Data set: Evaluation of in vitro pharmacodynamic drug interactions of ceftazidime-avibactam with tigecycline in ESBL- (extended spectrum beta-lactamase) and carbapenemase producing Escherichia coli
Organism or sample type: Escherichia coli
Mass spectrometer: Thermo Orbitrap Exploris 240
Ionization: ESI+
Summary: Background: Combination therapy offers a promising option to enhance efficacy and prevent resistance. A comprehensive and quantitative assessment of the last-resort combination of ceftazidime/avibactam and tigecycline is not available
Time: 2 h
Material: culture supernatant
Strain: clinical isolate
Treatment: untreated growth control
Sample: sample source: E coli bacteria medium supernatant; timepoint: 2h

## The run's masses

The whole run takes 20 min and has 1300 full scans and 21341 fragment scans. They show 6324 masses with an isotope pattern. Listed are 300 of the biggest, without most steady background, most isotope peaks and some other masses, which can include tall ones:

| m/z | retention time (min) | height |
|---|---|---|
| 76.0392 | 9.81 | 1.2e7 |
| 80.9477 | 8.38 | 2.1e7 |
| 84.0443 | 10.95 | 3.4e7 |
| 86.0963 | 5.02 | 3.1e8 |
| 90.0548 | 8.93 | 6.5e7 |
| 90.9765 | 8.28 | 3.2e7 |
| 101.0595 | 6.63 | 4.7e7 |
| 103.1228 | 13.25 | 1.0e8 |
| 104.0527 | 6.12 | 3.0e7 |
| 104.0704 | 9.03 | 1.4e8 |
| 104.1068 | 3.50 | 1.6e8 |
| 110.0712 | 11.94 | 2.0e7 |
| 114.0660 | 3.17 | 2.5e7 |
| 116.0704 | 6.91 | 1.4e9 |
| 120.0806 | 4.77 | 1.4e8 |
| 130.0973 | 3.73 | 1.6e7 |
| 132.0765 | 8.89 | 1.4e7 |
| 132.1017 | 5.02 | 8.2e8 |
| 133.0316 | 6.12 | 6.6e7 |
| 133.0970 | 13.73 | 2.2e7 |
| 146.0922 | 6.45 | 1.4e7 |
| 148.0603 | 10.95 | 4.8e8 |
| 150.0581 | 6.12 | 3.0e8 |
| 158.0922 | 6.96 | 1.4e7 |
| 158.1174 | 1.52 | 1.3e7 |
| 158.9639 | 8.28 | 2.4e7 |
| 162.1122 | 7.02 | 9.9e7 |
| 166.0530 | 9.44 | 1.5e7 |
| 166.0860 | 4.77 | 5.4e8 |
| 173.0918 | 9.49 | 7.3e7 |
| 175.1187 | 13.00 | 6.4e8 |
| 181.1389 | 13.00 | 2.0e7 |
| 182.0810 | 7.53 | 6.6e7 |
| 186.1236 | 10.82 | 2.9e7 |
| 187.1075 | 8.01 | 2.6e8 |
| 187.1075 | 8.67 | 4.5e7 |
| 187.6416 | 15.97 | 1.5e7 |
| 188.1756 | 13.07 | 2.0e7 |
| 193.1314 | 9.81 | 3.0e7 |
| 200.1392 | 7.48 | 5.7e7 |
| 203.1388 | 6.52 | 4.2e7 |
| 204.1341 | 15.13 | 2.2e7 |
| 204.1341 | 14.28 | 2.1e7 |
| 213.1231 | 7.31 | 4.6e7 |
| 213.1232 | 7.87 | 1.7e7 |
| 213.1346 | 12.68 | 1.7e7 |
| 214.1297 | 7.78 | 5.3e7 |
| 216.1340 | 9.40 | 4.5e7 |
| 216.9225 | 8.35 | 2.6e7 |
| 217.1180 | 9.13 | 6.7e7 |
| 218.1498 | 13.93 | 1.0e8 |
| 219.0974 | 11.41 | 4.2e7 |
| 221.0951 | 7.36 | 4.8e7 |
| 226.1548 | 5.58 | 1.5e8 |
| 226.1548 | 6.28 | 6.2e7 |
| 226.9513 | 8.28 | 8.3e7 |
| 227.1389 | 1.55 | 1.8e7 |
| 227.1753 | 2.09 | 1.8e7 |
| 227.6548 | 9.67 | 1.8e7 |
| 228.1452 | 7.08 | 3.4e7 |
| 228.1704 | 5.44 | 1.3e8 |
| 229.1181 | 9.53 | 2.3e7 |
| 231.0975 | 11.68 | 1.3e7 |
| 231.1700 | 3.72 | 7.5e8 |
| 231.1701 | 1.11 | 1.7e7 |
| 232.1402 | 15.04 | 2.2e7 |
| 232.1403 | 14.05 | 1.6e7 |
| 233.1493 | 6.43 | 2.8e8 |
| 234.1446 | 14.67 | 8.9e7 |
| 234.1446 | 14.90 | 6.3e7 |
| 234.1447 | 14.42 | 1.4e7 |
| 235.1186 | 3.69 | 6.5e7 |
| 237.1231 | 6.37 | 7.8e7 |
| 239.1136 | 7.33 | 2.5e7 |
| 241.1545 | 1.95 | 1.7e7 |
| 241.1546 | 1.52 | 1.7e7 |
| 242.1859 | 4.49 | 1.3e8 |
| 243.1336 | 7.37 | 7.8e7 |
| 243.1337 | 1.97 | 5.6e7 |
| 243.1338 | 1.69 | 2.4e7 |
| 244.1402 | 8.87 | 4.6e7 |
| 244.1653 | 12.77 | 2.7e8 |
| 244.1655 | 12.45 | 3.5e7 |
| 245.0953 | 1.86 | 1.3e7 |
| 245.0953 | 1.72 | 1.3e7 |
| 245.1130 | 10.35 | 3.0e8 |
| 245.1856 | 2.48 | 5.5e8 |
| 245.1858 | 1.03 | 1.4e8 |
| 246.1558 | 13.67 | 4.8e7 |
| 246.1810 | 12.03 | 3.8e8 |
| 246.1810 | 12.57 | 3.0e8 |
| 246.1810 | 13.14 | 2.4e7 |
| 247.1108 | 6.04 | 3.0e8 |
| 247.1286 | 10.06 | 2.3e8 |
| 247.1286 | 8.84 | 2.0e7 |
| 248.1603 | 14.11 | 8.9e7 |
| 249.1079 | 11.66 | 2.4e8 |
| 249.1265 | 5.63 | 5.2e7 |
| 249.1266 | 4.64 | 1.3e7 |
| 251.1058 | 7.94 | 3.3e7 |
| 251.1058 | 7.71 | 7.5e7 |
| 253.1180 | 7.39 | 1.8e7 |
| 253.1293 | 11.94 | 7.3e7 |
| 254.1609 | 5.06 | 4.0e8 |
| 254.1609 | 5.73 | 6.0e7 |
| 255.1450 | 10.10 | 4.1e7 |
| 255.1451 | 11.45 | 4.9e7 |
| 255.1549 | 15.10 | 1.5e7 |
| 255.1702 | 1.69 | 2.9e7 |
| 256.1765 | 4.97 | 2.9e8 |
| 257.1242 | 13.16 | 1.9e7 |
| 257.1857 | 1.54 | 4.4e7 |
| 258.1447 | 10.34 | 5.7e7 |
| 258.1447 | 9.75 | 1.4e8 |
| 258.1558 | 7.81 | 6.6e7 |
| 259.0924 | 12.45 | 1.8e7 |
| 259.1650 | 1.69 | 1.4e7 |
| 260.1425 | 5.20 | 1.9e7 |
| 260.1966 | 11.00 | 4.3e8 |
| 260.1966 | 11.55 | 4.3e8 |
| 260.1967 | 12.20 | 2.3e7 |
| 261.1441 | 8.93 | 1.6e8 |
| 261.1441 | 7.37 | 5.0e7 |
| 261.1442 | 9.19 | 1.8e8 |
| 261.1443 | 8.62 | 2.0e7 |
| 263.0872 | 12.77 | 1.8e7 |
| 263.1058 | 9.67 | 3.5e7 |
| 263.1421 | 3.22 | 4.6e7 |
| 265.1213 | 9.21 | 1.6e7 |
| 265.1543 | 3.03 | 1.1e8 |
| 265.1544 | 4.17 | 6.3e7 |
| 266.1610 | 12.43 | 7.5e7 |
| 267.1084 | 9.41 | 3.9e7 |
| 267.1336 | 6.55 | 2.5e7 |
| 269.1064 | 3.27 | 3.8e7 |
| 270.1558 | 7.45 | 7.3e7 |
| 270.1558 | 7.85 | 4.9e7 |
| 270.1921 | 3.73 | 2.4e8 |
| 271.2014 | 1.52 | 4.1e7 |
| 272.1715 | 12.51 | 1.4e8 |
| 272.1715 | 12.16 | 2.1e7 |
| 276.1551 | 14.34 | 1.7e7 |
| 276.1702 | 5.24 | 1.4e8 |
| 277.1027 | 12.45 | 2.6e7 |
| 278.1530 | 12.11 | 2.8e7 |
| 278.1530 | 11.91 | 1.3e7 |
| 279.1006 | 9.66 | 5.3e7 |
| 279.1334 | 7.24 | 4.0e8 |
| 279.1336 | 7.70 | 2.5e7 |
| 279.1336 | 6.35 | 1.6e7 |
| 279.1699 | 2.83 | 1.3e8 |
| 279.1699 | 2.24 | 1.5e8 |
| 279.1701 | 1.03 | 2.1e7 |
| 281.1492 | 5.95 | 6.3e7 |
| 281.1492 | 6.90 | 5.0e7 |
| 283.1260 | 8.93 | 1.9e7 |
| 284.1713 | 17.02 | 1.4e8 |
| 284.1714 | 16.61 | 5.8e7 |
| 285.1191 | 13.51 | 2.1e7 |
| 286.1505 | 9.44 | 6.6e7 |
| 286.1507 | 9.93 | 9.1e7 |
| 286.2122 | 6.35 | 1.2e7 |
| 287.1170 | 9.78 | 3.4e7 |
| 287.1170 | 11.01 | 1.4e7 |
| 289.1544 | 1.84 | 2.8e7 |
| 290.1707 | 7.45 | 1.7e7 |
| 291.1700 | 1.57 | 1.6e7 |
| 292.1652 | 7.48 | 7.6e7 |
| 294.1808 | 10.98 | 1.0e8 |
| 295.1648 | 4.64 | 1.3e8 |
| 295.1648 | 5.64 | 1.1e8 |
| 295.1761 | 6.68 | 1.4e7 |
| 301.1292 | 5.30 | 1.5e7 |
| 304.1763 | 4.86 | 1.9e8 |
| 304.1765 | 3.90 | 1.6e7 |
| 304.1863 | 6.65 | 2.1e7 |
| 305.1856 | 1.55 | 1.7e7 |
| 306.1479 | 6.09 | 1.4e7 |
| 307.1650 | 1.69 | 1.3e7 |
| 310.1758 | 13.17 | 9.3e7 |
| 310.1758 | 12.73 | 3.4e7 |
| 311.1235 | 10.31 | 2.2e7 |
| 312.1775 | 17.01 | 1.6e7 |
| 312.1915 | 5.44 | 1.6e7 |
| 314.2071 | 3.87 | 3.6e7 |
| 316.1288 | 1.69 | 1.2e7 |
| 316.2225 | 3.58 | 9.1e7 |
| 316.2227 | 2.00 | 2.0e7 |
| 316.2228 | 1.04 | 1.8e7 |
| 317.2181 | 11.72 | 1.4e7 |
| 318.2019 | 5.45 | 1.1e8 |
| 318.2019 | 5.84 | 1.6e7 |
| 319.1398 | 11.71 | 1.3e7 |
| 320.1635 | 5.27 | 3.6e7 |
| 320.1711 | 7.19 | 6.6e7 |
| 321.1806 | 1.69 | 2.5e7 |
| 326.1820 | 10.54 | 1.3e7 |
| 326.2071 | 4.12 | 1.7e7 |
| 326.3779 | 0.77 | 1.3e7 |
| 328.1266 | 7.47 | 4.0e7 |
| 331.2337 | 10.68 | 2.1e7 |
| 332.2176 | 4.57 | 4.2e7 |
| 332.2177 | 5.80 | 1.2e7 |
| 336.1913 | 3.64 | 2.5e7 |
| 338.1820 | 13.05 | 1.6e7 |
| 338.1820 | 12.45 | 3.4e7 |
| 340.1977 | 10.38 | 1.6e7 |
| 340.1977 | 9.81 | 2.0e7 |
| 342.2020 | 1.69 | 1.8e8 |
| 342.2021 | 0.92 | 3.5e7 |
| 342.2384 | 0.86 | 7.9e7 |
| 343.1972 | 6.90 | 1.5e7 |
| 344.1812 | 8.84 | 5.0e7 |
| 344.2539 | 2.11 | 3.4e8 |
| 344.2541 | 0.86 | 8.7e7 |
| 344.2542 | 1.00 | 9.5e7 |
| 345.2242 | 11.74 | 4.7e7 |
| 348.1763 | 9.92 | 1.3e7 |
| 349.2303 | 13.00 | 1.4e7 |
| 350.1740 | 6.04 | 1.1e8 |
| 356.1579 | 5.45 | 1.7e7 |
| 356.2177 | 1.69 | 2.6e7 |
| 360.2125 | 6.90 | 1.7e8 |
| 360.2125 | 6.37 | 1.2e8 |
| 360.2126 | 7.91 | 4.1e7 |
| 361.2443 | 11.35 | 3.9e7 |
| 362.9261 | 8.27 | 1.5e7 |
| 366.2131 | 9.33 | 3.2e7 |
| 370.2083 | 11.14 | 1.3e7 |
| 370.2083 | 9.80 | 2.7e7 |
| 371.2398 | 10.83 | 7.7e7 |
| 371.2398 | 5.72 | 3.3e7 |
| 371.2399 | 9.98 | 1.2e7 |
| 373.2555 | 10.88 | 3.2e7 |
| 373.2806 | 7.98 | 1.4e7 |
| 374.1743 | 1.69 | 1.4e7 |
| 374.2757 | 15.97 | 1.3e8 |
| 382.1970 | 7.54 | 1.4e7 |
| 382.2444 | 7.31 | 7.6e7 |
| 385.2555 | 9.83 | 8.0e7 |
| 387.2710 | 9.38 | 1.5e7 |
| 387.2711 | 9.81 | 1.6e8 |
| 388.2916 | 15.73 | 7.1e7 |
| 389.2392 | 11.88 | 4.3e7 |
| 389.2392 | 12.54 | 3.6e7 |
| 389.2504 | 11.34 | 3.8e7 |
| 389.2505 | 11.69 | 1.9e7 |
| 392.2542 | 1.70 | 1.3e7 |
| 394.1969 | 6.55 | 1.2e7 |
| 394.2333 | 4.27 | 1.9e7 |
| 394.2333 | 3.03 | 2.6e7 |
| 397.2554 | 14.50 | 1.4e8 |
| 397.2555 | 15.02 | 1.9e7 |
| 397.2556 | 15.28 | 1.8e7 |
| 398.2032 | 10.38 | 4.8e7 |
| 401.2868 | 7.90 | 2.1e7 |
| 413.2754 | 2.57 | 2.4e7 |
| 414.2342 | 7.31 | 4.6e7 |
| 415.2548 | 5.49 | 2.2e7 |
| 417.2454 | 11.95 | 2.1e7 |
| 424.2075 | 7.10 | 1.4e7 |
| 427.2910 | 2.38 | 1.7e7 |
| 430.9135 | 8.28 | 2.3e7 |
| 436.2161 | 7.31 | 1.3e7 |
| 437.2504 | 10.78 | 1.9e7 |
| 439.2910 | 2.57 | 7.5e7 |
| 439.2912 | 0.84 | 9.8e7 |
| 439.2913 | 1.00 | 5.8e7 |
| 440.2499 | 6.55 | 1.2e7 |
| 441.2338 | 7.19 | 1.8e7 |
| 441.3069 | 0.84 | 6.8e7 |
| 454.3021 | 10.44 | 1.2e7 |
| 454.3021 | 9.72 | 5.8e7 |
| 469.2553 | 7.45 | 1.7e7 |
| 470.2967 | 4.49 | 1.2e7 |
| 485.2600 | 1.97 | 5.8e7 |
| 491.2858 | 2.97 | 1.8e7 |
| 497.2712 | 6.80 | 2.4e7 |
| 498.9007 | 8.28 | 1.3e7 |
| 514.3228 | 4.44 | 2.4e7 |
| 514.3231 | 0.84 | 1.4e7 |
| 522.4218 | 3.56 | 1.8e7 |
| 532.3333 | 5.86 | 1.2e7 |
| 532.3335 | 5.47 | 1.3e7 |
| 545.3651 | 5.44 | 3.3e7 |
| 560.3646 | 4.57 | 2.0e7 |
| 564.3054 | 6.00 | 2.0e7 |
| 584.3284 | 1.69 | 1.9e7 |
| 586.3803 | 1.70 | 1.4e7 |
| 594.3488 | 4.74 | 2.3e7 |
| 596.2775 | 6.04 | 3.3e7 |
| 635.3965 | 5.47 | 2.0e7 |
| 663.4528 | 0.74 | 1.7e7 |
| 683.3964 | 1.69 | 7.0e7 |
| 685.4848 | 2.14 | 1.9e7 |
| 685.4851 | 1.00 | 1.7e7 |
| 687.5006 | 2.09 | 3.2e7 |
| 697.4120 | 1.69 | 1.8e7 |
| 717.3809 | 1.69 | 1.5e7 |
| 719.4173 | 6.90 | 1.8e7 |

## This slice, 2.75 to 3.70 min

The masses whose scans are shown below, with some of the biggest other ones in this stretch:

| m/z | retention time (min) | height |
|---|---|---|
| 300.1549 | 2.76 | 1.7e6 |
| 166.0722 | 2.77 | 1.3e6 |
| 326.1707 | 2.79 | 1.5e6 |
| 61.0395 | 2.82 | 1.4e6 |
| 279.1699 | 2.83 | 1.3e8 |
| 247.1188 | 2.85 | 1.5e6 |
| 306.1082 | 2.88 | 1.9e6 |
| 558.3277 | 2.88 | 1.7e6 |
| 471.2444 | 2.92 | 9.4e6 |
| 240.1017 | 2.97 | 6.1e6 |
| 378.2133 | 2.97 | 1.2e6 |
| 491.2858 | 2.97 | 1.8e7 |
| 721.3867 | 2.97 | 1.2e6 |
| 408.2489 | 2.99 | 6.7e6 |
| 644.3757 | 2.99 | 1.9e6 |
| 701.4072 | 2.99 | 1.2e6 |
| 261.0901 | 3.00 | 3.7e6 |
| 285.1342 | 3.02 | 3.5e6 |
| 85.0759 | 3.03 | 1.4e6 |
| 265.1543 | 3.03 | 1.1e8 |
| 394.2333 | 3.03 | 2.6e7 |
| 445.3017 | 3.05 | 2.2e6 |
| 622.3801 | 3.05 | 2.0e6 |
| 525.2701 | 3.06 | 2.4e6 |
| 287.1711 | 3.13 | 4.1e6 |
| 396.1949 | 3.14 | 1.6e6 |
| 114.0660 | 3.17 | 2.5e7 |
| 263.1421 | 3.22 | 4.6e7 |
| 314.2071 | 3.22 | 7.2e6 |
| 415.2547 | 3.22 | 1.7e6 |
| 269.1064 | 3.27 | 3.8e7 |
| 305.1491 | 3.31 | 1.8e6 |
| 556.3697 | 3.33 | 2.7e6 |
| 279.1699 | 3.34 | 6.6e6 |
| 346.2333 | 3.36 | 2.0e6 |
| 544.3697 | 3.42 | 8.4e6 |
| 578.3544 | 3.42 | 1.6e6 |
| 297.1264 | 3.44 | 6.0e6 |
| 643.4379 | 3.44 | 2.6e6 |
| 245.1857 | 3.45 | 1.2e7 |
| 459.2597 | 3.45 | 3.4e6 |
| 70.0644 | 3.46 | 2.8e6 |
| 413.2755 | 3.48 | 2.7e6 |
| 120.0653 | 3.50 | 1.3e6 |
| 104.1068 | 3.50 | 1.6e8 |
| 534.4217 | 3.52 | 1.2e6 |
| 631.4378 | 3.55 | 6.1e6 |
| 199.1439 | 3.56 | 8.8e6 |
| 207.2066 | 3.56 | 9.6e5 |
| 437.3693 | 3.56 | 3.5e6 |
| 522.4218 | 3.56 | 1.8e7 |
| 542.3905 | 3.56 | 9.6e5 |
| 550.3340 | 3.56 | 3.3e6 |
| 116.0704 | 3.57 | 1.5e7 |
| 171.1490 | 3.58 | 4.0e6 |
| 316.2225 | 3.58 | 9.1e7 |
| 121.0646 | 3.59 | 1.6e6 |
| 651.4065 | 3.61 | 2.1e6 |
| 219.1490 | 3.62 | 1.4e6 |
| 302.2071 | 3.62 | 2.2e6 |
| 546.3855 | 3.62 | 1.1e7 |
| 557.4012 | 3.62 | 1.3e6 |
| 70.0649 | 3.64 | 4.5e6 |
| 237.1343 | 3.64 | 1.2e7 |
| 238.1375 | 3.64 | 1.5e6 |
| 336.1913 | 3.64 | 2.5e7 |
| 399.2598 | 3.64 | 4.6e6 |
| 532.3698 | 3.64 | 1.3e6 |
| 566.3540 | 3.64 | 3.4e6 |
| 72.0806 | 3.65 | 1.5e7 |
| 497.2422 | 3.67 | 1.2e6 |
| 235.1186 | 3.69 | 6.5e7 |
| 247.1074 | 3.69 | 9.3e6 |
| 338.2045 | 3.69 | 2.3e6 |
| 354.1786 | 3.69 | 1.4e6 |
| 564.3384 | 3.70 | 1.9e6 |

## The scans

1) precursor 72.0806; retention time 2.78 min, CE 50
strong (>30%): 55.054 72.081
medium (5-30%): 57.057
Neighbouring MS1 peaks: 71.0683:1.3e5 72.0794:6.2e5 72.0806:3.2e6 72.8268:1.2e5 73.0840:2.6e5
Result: Best ion formula, uncertain: C4H10N+. May be an in-source fragment. (p = 0.87).
Annotated peaks: m/z 55.054 C4H7+ (NH3 lost); m/z 72.081 C4H10N+ precursor

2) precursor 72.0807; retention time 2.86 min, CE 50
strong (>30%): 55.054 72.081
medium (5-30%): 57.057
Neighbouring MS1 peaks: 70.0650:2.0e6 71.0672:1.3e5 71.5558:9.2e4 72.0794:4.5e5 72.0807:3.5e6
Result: Ion formula C4H10N+; adduct and structure open. May be an in-source fragment. (p = 1.00).
Annotated peaks: m/z 55.054 C4H7+ (NH3 lost); m/z 72.081 C4H10N+ precursor

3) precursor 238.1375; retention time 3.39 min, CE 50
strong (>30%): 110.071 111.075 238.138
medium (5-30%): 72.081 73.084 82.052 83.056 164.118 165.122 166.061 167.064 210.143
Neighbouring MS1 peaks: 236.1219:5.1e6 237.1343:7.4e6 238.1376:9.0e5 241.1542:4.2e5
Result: Neutral losses: CO to 210.143. By mass alone: 164.118 C9H14N3+, 110.071 C5H8N3+, 72.081 C4H10N+. Commonly read as 110.071 (histidine immonium), though other structures fit.

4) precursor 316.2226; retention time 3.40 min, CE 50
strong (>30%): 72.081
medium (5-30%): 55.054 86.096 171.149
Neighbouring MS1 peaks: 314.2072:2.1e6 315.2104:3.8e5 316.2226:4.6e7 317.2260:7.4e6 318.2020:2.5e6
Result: Likely CC(C)C(N)C(=O)NC(C(=O)NC(C(=O)O)C(C)C)C(C)C or a close isomer (C15H29N3O4, [M+H]+). (p = 0.77). Class: Polypeptides.
Annotated peaks: m/z 55.054 C4H7+; m/z 72.081 C4H10N+; m/z 86.096 C5H12N+; m/z 171.149 C9H19N2O+ (C6H11NO3 lost)

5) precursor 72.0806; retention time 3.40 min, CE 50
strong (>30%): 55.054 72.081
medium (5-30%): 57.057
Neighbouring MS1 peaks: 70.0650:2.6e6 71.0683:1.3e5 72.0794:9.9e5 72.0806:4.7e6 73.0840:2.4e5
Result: Ion formula C4H10N+; adduct and structure open. (p = 1.00).
Annotated peaks: m/z 55.054 C4H7+ (NH3 lost); m/z 72.081 C4H10N+ precursor

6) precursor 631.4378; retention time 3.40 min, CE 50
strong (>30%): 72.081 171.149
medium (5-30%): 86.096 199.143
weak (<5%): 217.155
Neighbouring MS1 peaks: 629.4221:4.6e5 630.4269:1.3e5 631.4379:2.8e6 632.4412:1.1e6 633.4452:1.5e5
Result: Comes out with scan 4, and the two masses fit one molecule, C15H29N3O4, as [M+H]+ there and [2M+H]+ here. So this ion is probably C30H59N6O8+.
Annotated peaks: m/z 72.081 C4H10N+; m/z 86.096 C5H12N+; m/z 171.149 C9H19N2O+; m/z 199.143 C10H19N2O2+; m/z 217.155 C10H21N2O3+

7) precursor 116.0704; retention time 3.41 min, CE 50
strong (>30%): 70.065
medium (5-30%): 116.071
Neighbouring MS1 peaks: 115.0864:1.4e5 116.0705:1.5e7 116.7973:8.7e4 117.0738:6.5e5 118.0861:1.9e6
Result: Likely Proline, O=C(O)C1CCCN1 (C5H9NO2, [M+H]+). (p = 0.84). Class: Carboxylic acids and derivatives. This scan alone may not settle the call.
Structure candidates for C5H9NO2 [M+H]+, most likely first: Proline, O=C(O)C1CCCN1: 0.84; other: 0.16
Annotated peaks: m/z 70.065 C4H8N+ pyrrolinium (proline/pyrrolidine immonium); m/z 116.071 C5H10NO2+ precursor

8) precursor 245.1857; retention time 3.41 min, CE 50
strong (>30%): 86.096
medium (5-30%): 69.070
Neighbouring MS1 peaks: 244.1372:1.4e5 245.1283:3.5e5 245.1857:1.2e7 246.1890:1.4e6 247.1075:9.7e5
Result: Tentatively H-Leu-Ile-OH, CCC(C)C(NC(=O)C(N)CC(C)C)C(=O)O or a related isomer (C12H24N2O3, [M+H]+). (p = 0.58). Class: Carboxylic acids and derivatives.
Annotated peaks: m/z 69.070 C5H9+ (C7H16N2O3 lost); m/z 86.096 C5H12N+ (C7H13NO3 lost)

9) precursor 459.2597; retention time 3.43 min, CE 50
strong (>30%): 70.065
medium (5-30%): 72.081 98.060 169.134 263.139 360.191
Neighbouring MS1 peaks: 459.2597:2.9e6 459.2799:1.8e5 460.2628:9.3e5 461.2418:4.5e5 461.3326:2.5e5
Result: Level 3: related to the [M+H]+ ion of Val-pro-pro, CC(C)C(N)C(=O)N1CCCC1C(=O)N1CCCC1C(=O)O, with +C9H9NO (+147.0684 Da). So [M+H]+ of C24H34N4O5.
Annotated peaks: m/z 70.065 C4H8N+; m/z 72.081 C4H10N+; m/z 98.060 C5H8NO+; m/z 169.134 C9H17N2O+; m/z 263.139 C14H19N2O3+ (C10H16N2O2 lost); m/z 360.191 C19H26N3O4+ (C5H9NO lost)

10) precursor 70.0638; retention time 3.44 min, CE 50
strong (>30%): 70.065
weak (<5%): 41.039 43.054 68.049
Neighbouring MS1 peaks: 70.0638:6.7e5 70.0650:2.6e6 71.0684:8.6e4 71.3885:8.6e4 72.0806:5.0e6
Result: Best ion formula, uncertain: C4H8N+. (p = 0.88).
Annotated peaks: m/z 41.039 C3H5+ (CH3N lost); m/z 43.054 C3H7+ (HCN lost); m/z 70.065 C4H8N+ precursor

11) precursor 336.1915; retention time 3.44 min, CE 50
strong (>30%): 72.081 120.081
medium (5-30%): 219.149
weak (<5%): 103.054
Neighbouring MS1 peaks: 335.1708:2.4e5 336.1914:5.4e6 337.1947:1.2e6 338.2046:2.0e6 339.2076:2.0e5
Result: Likely formula C17H25N3O4 ([M+H]+, ion C17H26N3O4+). (p = 1.00).
Annotated peaks: m/z 72.081 C4H10N+; m/z 103.054 C8H7+; m/z 120.081 C8H10N+; m/z 219.149 C13H19N2O+ (C4H7NO3 lost)

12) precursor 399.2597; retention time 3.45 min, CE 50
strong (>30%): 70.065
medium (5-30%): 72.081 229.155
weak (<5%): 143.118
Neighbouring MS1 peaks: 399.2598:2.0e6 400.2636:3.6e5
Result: Tentatively CCC(C)C(NC(=O)C1CCCN1C(=O)C(NC(=O)C(C)N)C(C)C)C(=O)O or a related isomer (C19H34N4O5, [M+H]+). (p = 0.52).
Structure candidates for C19H34N4O5 [M+H]+, most likely first: CCC(C)C(NC(=O)C1CCCN1C(=O)C(NC(=O)C(C)N)C(C)C)C(=O)O: 0.30; CC(C)CC(NC(=O)C1CCCN1C(=O)C(NC(=O)C(C)N)C(C)C)C(=O)O (in silico): 0.03; other: 0.67
Annotated peaks: m/z 70.065 C4H8N+; m/z 72.081 C4H10N+; m/z 143.118 C7H15N2O+; m/z 229.155 C11H21N2O3+ (C8H14N2O2 lost)

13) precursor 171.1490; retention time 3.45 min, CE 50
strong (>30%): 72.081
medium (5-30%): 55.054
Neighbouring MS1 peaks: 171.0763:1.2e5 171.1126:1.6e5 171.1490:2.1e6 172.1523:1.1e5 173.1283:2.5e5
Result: Appears at about the same time as scan 4, whose fragments include this mass, so it may be a piece formed before the scan. Without that clue: Likely formula C9H18N2O ([M+H]+, ion C9H19N2O+). (p = 0.74). Class: Carboxylic acids and derivatives.
Structure candidates for C9H18N2O [M+H]+, most likely first: CC(C)C(N)C(=O)N1CCCC1: 0.27; other: 0.73
Annotated peaks: m/z 55.054 C4H7+ (C5H12N2O lost); m/z 72.081 C4H10N+ (C5H9NO lost)

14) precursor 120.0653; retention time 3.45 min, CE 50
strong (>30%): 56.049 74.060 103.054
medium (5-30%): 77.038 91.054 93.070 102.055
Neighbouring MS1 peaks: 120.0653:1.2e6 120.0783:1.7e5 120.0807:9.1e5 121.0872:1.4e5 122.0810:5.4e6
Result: Ion formula C4H10NO3+; adduct and structure open.

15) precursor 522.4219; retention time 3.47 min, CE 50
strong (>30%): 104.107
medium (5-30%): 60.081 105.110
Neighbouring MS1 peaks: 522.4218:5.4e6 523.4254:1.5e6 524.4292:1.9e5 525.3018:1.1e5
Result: By mass alone: 104.107 C5H14NO+, 60.081 C3H10N+. Commonly read as 104.107 (choline), though other structures fit.

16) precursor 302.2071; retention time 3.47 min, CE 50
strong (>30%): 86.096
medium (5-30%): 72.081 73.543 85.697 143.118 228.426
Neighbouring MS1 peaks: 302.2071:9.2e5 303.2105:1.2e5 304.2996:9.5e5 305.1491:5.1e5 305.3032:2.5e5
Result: Likely formula C14H27N3O4 ([M+H]+, ion C14H28N3O4+). (p = 0.72).
Structure candidates for C14H27N3O4 [M+H]+, most likely first: CC(C)CC(N)C(=O)NCC(=O)NC(CC(C)C)C(=O)O: 0.28; Gly-Ile-Ile, CCC(C)C(NC(=O)C(NC(=O)CN)C(C)CC)C(=O)O: 0.10; Ala-Val-Ile, CCC(C)C(NC(=O)C(NC(=O)C(C)N)C(C)C)C(=O)O: 0.06; Ile-Gly-Ile, CCC(C)C(N)C(=O)NCC(=O)NC(C(=O)O)C(C)CC: 0.06; Ala-Val-Leu, CC(C)CC(NC(=O)C(NC(=O)C(C)N)C(C)C)C(=O)O: 0.06; other: 0.44
Annotated peaks: m/z 72.081 C4H10N+; m/z 86.096 C5H12N+; m/z 143.118 C7H15N2O+ (C7H13NO3 lost)

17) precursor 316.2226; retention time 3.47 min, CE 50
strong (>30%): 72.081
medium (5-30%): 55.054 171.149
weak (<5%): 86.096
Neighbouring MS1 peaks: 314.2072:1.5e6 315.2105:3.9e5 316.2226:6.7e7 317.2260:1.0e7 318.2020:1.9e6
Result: Likely CC(C)C(N)C(=O)NC(C(=O)NC(C(=O)O)C(C)C)C(C)C or a close isomer (C15H29N3O4, [M+H]+). (p = 0.77). Class: Polypeptides.
Annotated peaks: m/z 55.054 C4H7+; m/z 72.081 C4H10N+; m/z 86.096 C5H12N+; m/z 171.149 C9H19N2O+ (C6H11NO3 lost)

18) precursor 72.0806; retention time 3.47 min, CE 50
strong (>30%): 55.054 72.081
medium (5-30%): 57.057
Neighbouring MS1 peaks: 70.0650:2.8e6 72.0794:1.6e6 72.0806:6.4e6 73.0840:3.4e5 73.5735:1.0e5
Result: Ion formula C4H10N+; adduct and structure open. (p = 1.00).
Annotated peaks: m/z 55.054 C4H7+ (NH3 lost); m/z 72.081 C4H10N+ precursor

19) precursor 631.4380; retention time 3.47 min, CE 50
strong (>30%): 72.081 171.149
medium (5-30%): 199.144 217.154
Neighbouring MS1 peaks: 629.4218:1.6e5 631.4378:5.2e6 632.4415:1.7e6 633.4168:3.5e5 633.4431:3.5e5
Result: Appears at about the same time as scan 4, and together they fit one molecule, C15H29N3O4, as [M+H]+ there and [2M+H]+ here. That would make the ion C30H59N6O8+.
Annotated peaks: m/z 72.081 C4H10N+; m/z 171.149 C9H19N2O+; m/z 199.144 C10H19N2O2+; m/z 217.154 C10H21N2O3+

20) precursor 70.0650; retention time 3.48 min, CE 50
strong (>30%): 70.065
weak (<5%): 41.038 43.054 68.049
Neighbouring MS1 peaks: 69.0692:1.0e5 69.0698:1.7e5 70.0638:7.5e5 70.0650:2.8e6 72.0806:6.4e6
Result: Ion formula C4H8N+; adduct and structure open. (p = 0.99).
Annotated peaks: m/z 41.038 C3H5+ (CH3N lost); m/z 43.054 C3H7+ (HCN lost); m/z 70.065 C4H8N+ precursor

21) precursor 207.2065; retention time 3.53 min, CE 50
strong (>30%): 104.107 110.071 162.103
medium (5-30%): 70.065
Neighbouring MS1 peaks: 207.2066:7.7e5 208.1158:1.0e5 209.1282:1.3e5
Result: Best ion formula, uncertain: C10H27N2O2+. (p = 0.90).
Annotated peaks: m/z 70.065 C4H8N+; m/z 104.107 C5H14NO+ (C5H13NO lost)

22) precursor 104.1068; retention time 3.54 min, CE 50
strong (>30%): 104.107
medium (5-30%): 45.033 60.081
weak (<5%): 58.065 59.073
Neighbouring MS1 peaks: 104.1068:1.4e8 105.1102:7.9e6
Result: Choline, C5H14NO, [M]+, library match (level 2). SMILES C[N+](C)(C)CCO. (Organic nitrogen compounds > Organonitrogen compounds).
Annotated peaks: m/z 45.033 C2H5O+ (C3H9N lost); m/z 58.065 C3H8N+ dimethyliminium; m/z 60.081 C3H10N+ protonated trimethylamine; m/z 104.107 C5H14NO+ precursor

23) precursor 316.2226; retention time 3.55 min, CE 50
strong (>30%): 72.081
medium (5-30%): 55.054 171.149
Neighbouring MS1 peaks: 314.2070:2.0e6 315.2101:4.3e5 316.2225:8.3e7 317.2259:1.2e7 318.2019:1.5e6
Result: Likely CC(C)C(N)C(=O)NC(C(=O)NC(C(=O)O)C(C)C)C(C)C or a close isomer (C15H29N3O4, [M+H]+). (p = 0.77). Class: Polypeptides.
Annotated peaks: m/z 55.054 C4H7+; m/z 72.081 C4H10N+; m/z 171.149 C9H19N2O+ (C6H11NO3 lost)

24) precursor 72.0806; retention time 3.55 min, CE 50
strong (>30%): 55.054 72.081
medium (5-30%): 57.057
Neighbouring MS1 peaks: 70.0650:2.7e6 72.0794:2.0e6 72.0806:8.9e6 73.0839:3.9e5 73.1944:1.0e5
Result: Ion formula C4H10N+; adduct and structure open. (p = 1.00).
Annotated peaks: m/z 55.054 C4H7+ (NH3 lost); m/z 72.081 C4H10N+ precursor

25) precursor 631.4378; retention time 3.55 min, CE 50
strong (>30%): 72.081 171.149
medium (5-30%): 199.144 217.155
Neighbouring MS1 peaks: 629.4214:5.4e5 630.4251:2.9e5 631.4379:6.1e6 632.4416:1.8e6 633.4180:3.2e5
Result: Comes out with scan 4, and together they fit one molecule, C15H29N3O4, as [M+H]+ there and [2M+H]+ here. So this ion is probably C30H59N6O8+.
Annotated peaks: m/z 72.081 C4H10N+; m/z 171.149 C9H19N2O+; m/z 199.144 C10H19N2O2+; m/z 217.155 C10H21N2O3+

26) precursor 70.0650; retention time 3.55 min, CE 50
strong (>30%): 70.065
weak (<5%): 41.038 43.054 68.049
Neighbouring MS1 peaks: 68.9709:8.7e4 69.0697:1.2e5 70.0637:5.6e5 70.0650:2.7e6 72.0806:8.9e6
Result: Ion formula C4H8N+; adduct and structure open. (p = 0.99).
Annotated peaks: m/z 41.038 C3H5+ (CH3N lost); m/z 43.054 C3H7+ (HCN lost); m/z 70.065 C4H8N+ precursor

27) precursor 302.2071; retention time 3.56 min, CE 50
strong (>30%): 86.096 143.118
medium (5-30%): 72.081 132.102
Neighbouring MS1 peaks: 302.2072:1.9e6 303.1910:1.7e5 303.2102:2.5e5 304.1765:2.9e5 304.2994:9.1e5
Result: Likely formula C14H27N3O4 ([M+H]+, ion C14H28N3O4+). (p = 0.95).
Structure candidates for C14H27N3O4 [M+H]+, most likely first: Gly-Ile-Ile, CCC(C)C(NC(=O)C(NC(=O)CN)C(C)CC)C(=O)O: 0.17; Gly-Leu-Ile, CCC(C)C(NC(=O)C(CC(C)C)NC(=O)CN)C(=O)O: 0.05; Gly-Ile-Leu, CCC(C)C(NC(=O)CN)C(=O)NC(CC(C)C)C(=O)O: 0.04; other: 0.74
Annotated peaks: m/z 72.081 C4H10N+; m/z 86.096 C5H12N+; m/z 132.102 C6H14NO2+ (C8H14N2O2 lost); m/z 143.118 C7H15N2O+ (C7H13NO3 lost)

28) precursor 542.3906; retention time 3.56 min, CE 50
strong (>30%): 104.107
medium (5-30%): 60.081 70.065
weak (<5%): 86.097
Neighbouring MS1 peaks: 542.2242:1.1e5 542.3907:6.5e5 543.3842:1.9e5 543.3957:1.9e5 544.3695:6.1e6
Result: By mass alone: 104.107 C5H14NO+, 70.065 C4H8N+, 60.081 C3H10N+. Commonly read as 104.107 (choline), though other structures fit. Tentative formulas, best first: C26H56NO10+, score 0.11.

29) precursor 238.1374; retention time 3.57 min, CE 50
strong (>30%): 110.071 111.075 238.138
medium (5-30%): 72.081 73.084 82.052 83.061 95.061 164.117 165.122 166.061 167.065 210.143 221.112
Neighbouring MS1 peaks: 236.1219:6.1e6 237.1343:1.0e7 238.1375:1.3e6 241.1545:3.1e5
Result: Neutral losses: NH3 to 221.112, CO to 210.143. By mass alone: 110.071 C5H8N3+, 95.061 C5H7N2+, 83.061 C4H7N2+, 72.081 C4H10N+. Commonly read as 110.071 (histidine immonium), though other structures fit.

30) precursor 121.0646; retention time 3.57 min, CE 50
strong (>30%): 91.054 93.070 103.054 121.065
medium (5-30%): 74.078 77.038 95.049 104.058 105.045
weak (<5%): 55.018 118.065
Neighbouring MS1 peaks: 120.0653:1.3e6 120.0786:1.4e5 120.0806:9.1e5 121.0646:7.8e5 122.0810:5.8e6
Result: Ion formula C8H9O+; adduct and structure open. (p = 1.00).
Annotated peaks: m/z 55.018 C3H3O+ (C5H6 lost); m/z 77.038 C6H5+ (C2H4O lost); m/z 91.054 C7H7+ (CH2O lost); m/z 93.070 C7H9+ (CO lost); m/z 95.049 C6H7O+ (C2H2 lost); m/z 103.054 C8H7+ (H2O lost); m/z 121.065 C8H9O+ precursor

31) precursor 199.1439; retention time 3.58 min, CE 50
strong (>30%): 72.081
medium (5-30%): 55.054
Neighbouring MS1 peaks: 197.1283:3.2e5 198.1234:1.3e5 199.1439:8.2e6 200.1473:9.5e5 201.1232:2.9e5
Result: Ion formula C10H19N2O2+; adduct and structure open. (p = 1.00). Class: Carboxylic acids and derivatives.
Structure candidates, most likely first: 3,6-Diisopropylpiperazine-2,5-dione, CC(C)C1NC(=O)C(C(C)C)NC1=O as [M+H]+: 0.34; Valylvaline, CC(C)C(N)C(=O)NC(C(=O)O)C(C)C as [M+H-H2O]+: 0.05; 3-ethyl-3-methyl-6-propan-2-ylpiperazine-2,5-dione, CCC1(C)NC(=O)C(C(C)C)NC1=O as [M+H]+: 0.04; 3-propan-2-yl-6-propylpiperazine-2,5-dione, CCCC1NC(=O)C(C(C)C)NC1=O as [M+H]+: 0.04; other: 0.53
Annotated peaks: m/z 55.054 C4H7+ (C6H12N2O2 lost); m/z 72.081 C4H10N+ (C6H9NO2 lost)

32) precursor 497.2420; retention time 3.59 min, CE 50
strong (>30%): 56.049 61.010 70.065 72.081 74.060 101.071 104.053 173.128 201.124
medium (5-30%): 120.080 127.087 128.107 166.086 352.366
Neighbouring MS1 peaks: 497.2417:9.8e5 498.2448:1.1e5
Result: Likely formula C23H36N4O6S ([M+H]+, ion C23H37N4O6S+). (p = 1.00).
Structure candidates for C23H36N4O6S [M+H]+, most likely first: CSCCC(NC(=O)C(NC(=O)C(N)C(C)O)C(C)C)C(=O)NC(Cc1ccccc1)C(=O)O (in silico): 0.16; other: 0.84
Annotated peaks: m/z 56.049 C3H6N+; m/z 61.010 C2H5S+; m/z 70.065 C4H8N+; m/z 72.081 C4H10N+; m/z 74.060 C3H8NO+; m/z 101.071 C4H9N2O+; m/z 104.053 C4H10NS+; m/z 120.080 C8H10N+; m/z 127.087 C6H11N2O+; m/z 128.107 C7H14NO+; m/z 166.086 C9H12NO2+; m/z 173.128 C8H17N2O2+; m/z 201.124 C9H17N2O3+

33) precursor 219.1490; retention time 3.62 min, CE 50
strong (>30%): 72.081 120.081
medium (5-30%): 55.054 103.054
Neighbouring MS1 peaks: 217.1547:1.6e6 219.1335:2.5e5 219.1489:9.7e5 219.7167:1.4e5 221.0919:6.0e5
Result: Comes out with scan 11, whose fragments include this mass, so it may be a piece formed before the scan. Without that clue: Ion formula C13H19N2O+; adduct and structure open. (p = 1.00).
Annotated peaks: m/z 55.054 C4H7+ (C9H12N2O lost); m/z 72.081 C4H10N+ (C9H9NO lost); m/z 103.054 C8H7+ (C5H12N2O lost); m/z 120.081 C8H10N+ (C5H9NO lost)

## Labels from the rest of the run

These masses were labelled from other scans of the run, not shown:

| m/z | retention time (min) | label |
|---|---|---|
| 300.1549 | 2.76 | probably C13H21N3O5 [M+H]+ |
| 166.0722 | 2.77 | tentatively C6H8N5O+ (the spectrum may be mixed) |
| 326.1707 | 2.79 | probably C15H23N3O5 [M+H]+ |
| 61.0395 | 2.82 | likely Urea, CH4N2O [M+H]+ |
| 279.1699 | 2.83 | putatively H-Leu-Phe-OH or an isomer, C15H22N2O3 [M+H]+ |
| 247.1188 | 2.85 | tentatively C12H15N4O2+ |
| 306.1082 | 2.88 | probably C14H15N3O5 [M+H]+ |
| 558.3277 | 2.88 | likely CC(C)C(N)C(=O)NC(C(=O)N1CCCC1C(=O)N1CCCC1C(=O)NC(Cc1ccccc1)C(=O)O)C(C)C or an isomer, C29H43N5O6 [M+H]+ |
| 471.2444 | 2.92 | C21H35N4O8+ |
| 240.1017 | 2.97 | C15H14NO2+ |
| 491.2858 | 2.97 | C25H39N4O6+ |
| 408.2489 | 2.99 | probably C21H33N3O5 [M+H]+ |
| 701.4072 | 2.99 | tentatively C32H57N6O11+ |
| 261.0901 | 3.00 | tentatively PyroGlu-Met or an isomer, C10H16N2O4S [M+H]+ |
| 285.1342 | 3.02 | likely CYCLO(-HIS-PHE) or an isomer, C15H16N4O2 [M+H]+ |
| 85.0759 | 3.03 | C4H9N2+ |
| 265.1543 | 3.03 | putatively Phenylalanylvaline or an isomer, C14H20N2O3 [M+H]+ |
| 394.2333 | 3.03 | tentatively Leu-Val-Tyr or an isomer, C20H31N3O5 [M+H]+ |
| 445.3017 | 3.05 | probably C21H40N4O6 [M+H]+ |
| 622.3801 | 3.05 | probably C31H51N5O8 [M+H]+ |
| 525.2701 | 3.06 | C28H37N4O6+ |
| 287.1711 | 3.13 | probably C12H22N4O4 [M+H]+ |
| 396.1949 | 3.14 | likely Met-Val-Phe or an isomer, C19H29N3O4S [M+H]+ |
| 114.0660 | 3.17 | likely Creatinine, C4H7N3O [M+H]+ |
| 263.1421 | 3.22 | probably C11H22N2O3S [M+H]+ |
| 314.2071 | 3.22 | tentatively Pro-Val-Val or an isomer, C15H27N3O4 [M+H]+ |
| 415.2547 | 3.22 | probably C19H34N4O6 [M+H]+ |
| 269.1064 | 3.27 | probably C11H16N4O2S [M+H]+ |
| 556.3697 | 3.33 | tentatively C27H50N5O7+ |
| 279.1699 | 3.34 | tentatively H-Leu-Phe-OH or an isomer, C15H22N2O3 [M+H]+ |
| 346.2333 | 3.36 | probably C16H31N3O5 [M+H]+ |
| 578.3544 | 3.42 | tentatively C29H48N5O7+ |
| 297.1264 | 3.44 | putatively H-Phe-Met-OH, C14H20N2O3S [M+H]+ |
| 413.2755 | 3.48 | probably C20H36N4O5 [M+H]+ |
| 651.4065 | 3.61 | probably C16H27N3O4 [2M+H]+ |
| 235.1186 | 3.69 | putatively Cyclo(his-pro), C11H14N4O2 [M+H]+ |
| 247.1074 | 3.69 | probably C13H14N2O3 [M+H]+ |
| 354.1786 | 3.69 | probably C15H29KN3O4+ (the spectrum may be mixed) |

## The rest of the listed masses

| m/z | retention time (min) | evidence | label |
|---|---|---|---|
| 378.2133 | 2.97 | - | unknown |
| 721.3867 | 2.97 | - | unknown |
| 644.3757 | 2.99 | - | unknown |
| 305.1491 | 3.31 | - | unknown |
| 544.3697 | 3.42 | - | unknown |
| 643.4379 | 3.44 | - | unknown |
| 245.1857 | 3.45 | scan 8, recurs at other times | tentatively H-Leu-Ile-OH or an isomer, C12H24N2O3 [M+H]+ (perhaps background, or a peak's tail) |
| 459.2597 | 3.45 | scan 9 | probably C24H34N4O5 [M+H]+ |
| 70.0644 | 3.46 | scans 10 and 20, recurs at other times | tentatively C4H8N+ (perhaps background, or a peak's tail) |
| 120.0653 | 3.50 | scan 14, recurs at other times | probably C4H10NO3+ (perhaps background, or a peak's tail) |
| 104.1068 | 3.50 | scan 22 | putatively Choline, C5H14NO [M]+ |
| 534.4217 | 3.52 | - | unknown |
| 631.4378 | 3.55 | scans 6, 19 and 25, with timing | probably [2M+H]+ of the molecule that gives 316.2225 (likely CC(C)C(N)C(=O)NC(C(=O)NC(C(=O)O)C(C)C)C(C)C or an isomer) |
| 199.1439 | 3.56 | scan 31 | C10H19N2O2+ |
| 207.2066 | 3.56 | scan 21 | tentatively C10H27N2O2+ |
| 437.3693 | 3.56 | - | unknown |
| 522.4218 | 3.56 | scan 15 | unknown |
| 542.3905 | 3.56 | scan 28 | unknown |
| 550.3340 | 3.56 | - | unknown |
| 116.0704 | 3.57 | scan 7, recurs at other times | likely Proline, C5H9NO2 [M+H]+ (perhaps background, or a peak's tail) |
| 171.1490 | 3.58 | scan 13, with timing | C9H19N2O+, probably an in-source fragment of the molecule that gives 316.2225 (likely CC(C)C(N)C(=O)NC(C(=O)NC(C(=O)O)C(C)C)C(C)C or an isomer) |
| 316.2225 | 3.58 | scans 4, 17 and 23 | likely CC(C)C(N)C(=O)NC(C(=O)NC(C(=O)O)C(C)C)C(C)C or an isomer, C15H29N3O4 [M+H]+ |
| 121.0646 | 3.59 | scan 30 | C8H9O+ |
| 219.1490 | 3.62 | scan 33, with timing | C13H19N2O+, probably an in-source fragment of the molecule that gives 336.1913 (C17H25N3O4) |
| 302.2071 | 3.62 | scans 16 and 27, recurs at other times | probably C14H27N3O4 [M+H]+ (perhaps background, or a peak's tail) |
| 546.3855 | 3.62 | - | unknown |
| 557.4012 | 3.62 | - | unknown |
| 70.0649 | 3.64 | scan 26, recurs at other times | C4H8N+ (perhaps background, or a peak's tail) |
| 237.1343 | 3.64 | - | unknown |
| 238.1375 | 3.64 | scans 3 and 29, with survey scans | probably an isotope peak of 237.1343 |
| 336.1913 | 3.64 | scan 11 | probably C17H25N3O4 [M+H]+ |
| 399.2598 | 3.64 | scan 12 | tentatively CCC(C)C(NC(=O)C1CCCN1C(=O)C(NC(=O)C(C)N)C(C)C)C(=O)O or an isomer, C19H34N4O5 [M+H]+ |
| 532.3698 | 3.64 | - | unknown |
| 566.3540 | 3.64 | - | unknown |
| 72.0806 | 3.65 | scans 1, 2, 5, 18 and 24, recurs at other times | tentatively C4H10N+ (perhaps background, or a peak's tail) |
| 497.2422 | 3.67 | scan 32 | probably C23H36N4O6S [M+H]+ |
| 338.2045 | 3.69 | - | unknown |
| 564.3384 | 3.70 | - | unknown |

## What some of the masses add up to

- At 3.58 min, 3 masses probably come from one molecule, likely CC(C)C(N)C(=O)NC(C(=O)NC(C(=O)O)C(C)C)C(C)C or an isomer (C15H29N3O4): 316.2225 [M+H]+, 631.4378 [2M+H]+ and 171.1490 fragment.
- At 3.64 min, 2 masses probably come from one molecule, C17H25N3O4: 336.1913 [M+H]+ and 219.1490 fragment.